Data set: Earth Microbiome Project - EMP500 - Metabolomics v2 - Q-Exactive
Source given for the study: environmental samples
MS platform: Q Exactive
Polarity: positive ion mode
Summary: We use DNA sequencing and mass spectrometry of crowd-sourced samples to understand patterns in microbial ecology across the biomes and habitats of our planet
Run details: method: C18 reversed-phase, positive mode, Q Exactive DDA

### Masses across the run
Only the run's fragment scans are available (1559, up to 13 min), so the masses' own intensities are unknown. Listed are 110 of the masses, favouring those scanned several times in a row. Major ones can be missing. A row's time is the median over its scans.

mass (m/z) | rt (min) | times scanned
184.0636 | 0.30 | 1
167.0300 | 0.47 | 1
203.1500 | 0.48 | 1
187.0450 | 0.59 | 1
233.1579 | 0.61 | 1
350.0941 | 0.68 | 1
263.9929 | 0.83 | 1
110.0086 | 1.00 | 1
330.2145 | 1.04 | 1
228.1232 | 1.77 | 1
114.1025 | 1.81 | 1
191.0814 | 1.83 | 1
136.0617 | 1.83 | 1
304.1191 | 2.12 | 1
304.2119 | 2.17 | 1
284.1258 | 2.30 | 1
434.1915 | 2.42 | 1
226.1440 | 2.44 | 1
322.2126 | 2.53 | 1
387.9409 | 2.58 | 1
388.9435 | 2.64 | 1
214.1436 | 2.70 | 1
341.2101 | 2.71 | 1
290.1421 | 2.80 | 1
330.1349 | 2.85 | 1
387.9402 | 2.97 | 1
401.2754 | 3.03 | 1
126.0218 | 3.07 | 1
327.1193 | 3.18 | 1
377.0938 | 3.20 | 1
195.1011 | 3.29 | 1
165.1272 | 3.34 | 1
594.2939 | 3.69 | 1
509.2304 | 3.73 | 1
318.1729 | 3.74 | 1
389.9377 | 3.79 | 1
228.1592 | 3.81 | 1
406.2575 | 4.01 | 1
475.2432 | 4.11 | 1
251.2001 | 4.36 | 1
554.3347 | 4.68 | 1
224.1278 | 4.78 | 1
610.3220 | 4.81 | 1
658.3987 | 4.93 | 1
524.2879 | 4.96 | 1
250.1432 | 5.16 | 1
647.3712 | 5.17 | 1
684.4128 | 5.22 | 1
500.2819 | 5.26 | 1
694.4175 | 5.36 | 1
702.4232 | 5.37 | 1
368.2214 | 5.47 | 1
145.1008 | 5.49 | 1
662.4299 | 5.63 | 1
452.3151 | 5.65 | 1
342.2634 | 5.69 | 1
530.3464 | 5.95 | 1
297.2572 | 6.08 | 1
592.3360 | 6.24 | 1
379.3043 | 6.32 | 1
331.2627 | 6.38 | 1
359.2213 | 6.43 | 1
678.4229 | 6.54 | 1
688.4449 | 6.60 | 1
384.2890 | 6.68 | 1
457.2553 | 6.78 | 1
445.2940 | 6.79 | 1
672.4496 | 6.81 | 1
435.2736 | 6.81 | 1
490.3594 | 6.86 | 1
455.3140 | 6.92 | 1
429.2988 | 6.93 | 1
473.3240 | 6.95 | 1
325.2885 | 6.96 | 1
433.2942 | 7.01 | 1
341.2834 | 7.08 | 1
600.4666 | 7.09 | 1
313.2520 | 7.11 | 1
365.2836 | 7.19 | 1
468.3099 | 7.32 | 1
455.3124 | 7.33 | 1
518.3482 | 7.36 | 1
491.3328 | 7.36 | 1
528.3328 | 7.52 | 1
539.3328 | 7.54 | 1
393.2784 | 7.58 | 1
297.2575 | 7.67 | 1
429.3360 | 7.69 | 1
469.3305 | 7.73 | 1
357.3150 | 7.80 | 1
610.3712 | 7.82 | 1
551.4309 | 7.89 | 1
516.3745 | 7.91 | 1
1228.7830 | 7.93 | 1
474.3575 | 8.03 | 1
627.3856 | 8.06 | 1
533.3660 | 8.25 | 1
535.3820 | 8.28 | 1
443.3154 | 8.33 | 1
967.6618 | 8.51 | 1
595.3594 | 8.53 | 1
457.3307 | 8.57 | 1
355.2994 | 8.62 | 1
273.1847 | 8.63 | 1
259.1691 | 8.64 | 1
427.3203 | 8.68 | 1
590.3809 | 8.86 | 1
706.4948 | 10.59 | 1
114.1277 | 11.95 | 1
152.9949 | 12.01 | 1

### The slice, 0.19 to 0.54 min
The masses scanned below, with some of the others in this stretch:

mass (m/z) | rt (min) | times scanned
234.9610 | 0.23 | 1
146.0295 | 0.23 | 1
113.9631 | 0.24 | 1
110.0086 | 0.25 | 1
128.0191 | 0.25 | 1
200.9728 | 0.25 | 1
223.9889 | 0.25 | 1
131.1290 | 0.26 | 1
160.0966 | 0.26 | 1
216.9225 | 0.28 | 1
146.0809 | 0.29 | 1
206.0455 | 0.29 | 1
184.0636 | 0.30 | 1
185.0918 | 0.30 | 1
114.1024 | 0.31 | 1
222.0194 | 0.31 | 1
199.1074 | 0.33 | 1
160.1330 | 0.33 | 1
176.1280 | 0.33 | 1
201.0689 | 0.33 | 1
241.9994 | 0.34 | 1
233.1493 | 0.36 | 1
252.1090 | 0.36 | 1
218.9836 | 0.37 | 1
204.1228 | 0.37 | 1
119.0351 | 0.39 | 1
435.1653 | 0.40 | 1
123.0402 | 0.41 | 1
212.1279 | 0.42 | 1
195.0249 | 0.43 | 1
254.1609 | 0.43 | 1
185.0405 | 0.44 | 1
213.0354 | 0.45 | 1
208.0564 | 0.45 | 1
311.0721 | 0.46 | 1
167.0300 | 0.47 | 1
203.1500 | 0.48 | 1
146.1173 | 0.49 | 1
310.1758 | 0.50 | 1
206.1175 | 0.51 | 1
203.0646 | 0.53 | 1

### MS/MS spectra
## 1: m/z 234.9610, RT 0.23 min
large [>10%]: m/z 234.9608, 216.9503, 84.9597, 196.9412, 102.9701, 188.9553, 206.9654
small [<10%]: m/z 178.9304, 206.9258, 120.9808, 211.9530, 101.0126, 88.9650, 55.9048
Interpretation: Likely inorganic or metal-containing ion. (p = 0.80)

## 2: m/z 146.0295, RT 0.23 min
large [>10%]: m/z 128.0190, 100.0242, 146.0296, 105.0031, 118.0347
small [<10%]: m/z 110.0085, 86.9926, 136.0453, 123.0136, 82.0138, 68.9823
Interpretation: Probably not a sample metabolite as such: magnesium adduct ion, MgC3H8NO4+. (p = 0.95)

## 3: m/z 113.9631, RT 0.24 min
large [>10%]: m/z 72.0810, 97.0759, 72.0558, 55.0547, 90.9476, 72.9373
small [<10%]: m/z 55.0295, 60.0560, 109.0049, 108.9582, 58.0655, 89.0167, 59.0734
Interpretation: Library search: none. No confident formula.

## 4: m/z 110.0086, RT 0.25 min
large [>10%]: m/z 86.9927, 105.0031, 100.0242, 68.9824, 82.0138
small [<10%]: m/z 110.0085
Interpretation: Probably not a sample metabolite as such: magnesium adduct ion, MgC3H4NO2+. (p = 0.97)

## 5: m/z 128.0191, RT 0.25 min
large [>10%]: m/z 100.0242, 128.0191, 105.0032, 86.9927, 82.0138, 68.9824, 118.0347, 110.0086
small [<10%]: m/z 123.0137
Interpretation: Probably not a sample metabolite as such: magnesium adduct ion, MgC3H6NO3+. (p = 0.73)

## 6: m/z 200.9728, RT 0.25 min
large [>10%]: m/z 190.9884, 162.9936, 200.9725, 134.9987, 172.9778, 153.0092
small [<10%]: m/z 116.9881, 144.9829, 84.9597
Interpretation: Probably not a sample metabolite as such: calcium adduct ion, CaC8H3NO3+. (p = 0.93)

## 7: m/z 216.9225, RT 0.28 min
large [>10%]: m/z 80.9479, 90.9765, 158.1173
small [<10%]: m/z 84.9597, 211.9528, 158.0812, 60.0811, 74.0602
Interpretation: Likely inorganic or metal-containing ion. (p = 0.80)

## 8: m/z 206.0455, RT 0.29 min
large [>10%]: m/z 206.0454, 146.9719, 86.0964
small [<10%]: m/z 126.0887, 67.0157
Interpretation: Likely choline sulfate, C[N+](C)(C)CCOS(=O)(=O)[O-] (C5H13NO4S, [M+Na]+). (p = 0.80).
Fragment ions:
- 206.0454 C5H13NNaO4S+ precursor
- 146.9719 C2H4NaO4S+ loss of C3H9N
- 126.0887 C5H13NNaO+ loss of SO3
- 86.0964 C5H12N+ loss of HNaO4S
- 67.0157 C2H4NaO+ loss of C3H9NO3S
Ranked candidates for C5H13NO4S [M+Na]+:
- choline sulfate, C[N+](C)(C)CCOS(=O)(=O)[O-] (80%)
- none of these (20%)

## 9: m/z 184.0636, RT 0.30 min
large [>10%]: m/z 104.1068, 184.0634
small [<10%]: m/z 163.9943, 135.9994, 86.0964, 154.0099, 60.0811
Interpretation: Elutes with scan 8, and together they fit one molecule, C5H13NO4S, as [M+Na]+ there and [M+H]+ here. [M+H]+ of C5H13NO4S; best candidate, uncertain: choline sulfate, C[N+](C)(C)CCOS(=O)(=O)[O-]. (p = 0.61).
Fragment ions:
- 184.0634 C5H14NO4S+ precursor
- 104.1068 C5H14NO+ loss of SO3
- 86.0964 C5H12N+ loss of H2O4S
Ranked candidates for C5H13NO4S [M+H]+:
- choline sulfate, C[N+](C)(C)CCOS(=O)(=O)[O-] (61%)
- none of these (39%)

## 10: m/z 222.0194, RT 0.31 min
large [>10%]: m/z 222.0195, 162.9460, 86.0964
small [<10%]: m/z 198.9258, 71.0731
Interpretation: Appears at about the same time as scan 8, and the two masses fit one molecule, C5H13NO4S, as [M+Na]+ there and [M+K]+ here. Likely choline sulfate, C[N+](C)(C)CCOS(=O)(=O)[O-] (C5H13NO4S, [M+K]+). (p = 0.74).
Fragment ions:
- 222.0195 C5H13KNO4S+ precursor
- 162.9460 C2H4KO4S+ loss of C3H9N
- 86.0964 C5H12N+ loss of HKO4S
Ranked candidates for C5H13NO4S [M+K]+:
- choline sulfate, C[N+](C)(C)CCOS(=O)(=O)[O-] (74%)
- none of these (26%)

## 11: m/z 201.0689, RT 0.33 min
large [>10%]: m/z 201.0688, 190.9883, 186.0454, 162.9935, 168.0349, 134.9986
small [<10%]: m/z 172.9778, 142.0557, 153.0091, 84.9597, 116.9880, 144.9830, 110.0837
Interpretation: Composition C8H13N2O2S+; not identified further. A better scan would help confirm this.

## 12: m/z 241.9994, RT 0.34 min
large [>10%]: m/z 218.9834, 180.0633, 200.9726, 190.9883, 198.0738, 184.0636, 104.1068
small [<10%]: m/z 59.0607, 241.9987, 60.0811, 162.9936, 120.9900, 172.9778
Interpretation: Likely inorganic or metal-containing ion. (p = 0.80)

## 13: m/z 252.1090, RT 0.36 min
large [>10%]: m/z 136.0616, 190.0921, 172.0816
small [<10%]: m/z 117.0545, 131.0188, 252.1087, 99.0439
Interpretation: [M+H]+ of C10H13N5O3; best candidate, uncertain: Deoxyadenosine, Nc1ncnc2c1ncn2C1CC(O)C(CO)O1. (p = 0.55).
Fragment ions:
- 252.1087 C10H14N5O3+ precursor
- 136.0616 C5H6N5+ loss of C5H8O3
- 117.0545 C5H9O3+ loss of C5H5N5
Ranked candidates for C10H13N5O3 [M+H]+:
- Deoxyadenosine, Nc1ncnc2c1ncn2C1CC(O)C(CO)O1 (55%)
- 5'-deoxyadenosine, CC1OC(n2cnc3c(N)ncnc32)C(O)C1O (5%)
- none of these (40%)

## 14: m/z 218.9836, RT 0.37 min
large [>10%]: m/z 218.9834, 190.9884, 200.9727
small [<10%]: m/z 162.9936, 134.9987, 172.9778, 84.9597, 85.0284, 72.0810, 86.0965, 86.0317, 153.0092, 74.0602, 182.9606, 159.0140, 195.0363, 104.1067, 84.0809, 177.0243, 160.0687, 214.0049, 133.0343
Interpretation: Likely inorganic or metal-containing ion. A better scan would help confirm this. (p = 0.78)

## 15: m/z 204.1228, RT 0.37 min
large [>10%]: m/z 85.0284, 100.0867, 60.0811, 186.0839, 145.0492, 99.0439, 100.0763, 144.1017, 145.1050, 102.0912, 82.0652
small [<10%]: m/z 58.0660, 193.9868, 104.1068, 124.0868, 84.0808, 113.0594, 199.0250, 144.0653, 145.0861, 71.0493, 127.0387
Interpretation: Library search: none. No confident formula. Neutral losses: C3H9N to 145.0492, C2H4O2 to 144.1017. Low-mass fragments fit 145.0861 C7H13O3+, 144.1017 C7H14NO2+, 144.0653 C6H10NO3+, 124.0868 C6H10N3+, 113.0594 C6H9O2+, 104.1068 C5H14NO+, 102.0912 C5H12NO+, 100.0867 C4H10N3+, 99.0439 C5H7O2+, 85.0284 C4H5O2+, 84.0808 C5H10N+, 82.0652 C5H8N+, 71.0493 C4H7O+, 60.0811 C3H10N+. Often a marker: 85.0284 (the acylcarnitine marker); isomers are possible.

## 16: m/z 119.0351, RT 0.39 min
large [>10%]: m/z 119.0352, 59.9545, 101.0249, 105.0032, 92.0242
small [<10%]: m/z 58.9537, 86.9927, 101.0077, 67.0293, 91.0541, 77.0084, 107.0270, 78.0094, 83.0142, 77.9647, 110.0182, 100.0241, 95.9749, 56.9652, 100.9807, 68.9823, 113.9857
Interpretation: Ion formula probably C5H3N4+. Another ion of the same compound would help confirm this.

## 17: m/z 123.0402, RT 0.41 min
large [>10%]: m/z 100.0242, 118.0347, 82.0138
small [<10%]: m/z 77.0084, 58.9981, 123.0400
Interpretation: Probably not a sample metabolite as such: magnesium adduct ion, MgC4H7N2O+. (p = 0.89)

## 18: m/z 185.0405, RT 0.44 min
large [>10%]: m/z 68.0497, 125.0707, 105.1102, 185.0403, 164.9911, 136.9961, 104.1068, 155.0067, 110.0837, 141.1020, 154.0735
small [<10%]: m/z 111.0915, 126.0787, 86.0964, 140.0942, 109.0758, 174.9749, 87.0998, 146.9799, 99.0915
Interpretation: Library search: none. No confident formula.

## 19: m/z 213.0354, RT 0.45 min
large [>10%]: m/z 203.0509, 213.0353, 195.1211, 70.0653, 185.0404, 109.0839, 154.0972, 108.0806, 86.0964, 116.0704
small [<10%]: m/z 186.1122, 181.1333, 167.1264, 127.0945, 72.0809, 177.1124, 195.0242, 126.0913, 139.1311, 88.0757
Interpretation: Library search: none. No confident formula. Neutral losses: CO to 185.0404.

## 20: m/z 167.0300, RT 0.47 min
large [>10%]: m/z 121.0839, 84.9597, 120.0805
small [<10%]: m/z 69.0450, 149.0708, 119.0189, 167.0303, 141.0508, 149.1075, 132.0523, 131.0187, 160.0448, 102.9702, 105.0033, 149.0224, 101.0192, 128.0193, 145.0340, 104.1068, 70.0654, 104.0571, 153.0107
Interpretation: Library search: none. No confident formula.

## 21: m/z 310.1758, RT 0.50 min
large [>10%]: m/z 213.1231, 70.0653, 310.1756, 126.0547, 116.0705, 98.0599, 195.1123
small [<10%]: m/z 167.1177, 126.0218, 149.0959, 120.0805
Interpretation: Likely Pro-Pro-Pro, O=C(O)C1CCCN1C(=O)C1CCCN1C(=O)C1CCCN1 or a close isomer (C15H23N3O4, [M+H]+). (p = 0.79).
Fragment ions:
- 310.1756 C15H24N3O4+ precursor
- 213.1231 C10H17N2O3+ loss of C5H7NO
- 195.1123 C10H15N2O2+ loss of C5H9NO2
- 167.1177 C9H15N2O+ loss of C6H9NO3
- 126.0547 C6H8NO2+ loss of C9H16N2O2
- 116.0705 C5H10NO2+ loss of C10H14N2O2
- 98.0599 C5H8NO+
- 70.0653 C4H8N+

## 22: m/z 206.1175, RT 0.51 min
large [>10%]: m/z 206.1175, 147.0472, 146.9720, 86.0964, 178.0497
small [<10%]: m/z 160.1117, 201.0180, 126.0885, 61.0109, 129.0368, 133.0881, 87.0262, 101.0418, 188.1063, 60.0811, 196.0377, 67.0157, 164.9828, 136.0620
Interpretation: Ion formula probably C12H16NO2+. A better scan would help confirm this.

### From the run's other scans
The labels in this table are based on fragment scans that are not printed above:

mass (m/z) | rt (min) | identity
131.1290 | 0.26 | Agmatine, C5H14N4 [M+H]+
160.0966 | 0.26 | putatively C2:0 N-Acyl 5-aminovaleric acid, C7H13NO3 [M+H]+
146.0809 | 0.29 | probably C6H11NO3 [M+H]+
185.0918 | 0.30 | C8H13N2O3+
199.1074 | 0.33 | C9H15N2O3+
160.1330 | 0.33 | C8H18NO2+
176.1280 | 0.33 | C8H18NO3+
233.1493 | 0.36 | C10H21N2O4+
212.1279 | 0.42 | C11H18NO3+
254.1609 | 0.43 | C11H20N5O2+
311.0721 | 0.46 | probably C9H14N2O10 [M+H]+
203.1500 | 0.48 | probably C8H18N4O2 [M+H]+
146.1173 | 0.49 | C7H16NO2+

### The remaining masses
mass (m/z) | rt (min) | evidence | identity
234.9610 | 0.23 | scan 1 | probably an inorganic or metal-containing ion
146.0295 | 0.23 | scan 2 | probably a magnesium adduct ion
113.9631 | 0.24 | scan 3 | unassigned
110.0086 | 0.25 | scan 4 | probably a magnesium adduct ion
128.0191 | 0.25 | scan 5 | probably a magnesium adduct ion
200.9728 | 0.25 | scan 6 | probably a calcium adduct ion
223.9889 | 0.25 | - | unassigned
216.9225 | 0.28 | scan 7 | probably an inorganic or metal-containing ion
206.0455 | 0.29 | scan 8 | likely choline sulfate, C5H13NO4S [M+Na]+
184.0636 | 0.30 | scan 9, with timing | probably [M+H]+ of the molecule that gives 206.0455 (likely choline sulfate)
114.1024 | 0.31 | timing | probably [M+H-NH3]+ of the molecule that gives 131.1290 (Agmatine)
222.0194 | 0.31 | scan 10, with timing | probably [M+K]+ of the molecule that gives 206.0455 (likely choline sulfate)
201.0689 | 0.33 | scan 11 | probably C8H13N2O2S+
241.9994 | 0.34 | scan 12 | probably an inorganic or metal-containing ion
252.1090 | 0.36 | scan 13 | tentatively Deoxyadenosine, C10H13N5O3 [M+H]+
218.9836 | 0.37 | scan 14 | probably an inorganic or metal-containing ion
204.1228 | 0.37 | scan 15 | unassigned
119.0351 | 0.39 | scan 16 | tentatively C5H3N4+
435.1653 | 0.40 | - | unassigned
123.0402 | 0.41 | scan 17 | probably a magnesium adduct ion
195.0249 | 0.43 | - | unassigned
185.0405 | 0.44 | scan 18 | unassigned
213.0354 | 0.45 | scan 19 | unassigned
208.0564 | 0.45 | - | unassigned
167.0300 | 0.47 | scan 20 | unassigned
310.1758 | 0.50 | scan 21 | likely Pro-Pro-Pro or an isomer, C15H23N3O4 [M+H]+
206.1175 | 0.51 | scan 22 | tentatively C12H16NO2+
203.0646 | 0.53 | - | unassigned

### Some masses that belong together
- At 0.26 min, 2 masses probably come from one molecule, Agmatine (C5H14N4): 131.1290 [M+H]+ and 114.1024 [M+H-NH3]+.
- At 0.29 min, 3 masses probably come from one molecule, likely choline sulfate (C5H13NO4S): 206.0455 [M+Na]+, 184.0636 [M+H]+ and 222.0194 [M+K]+.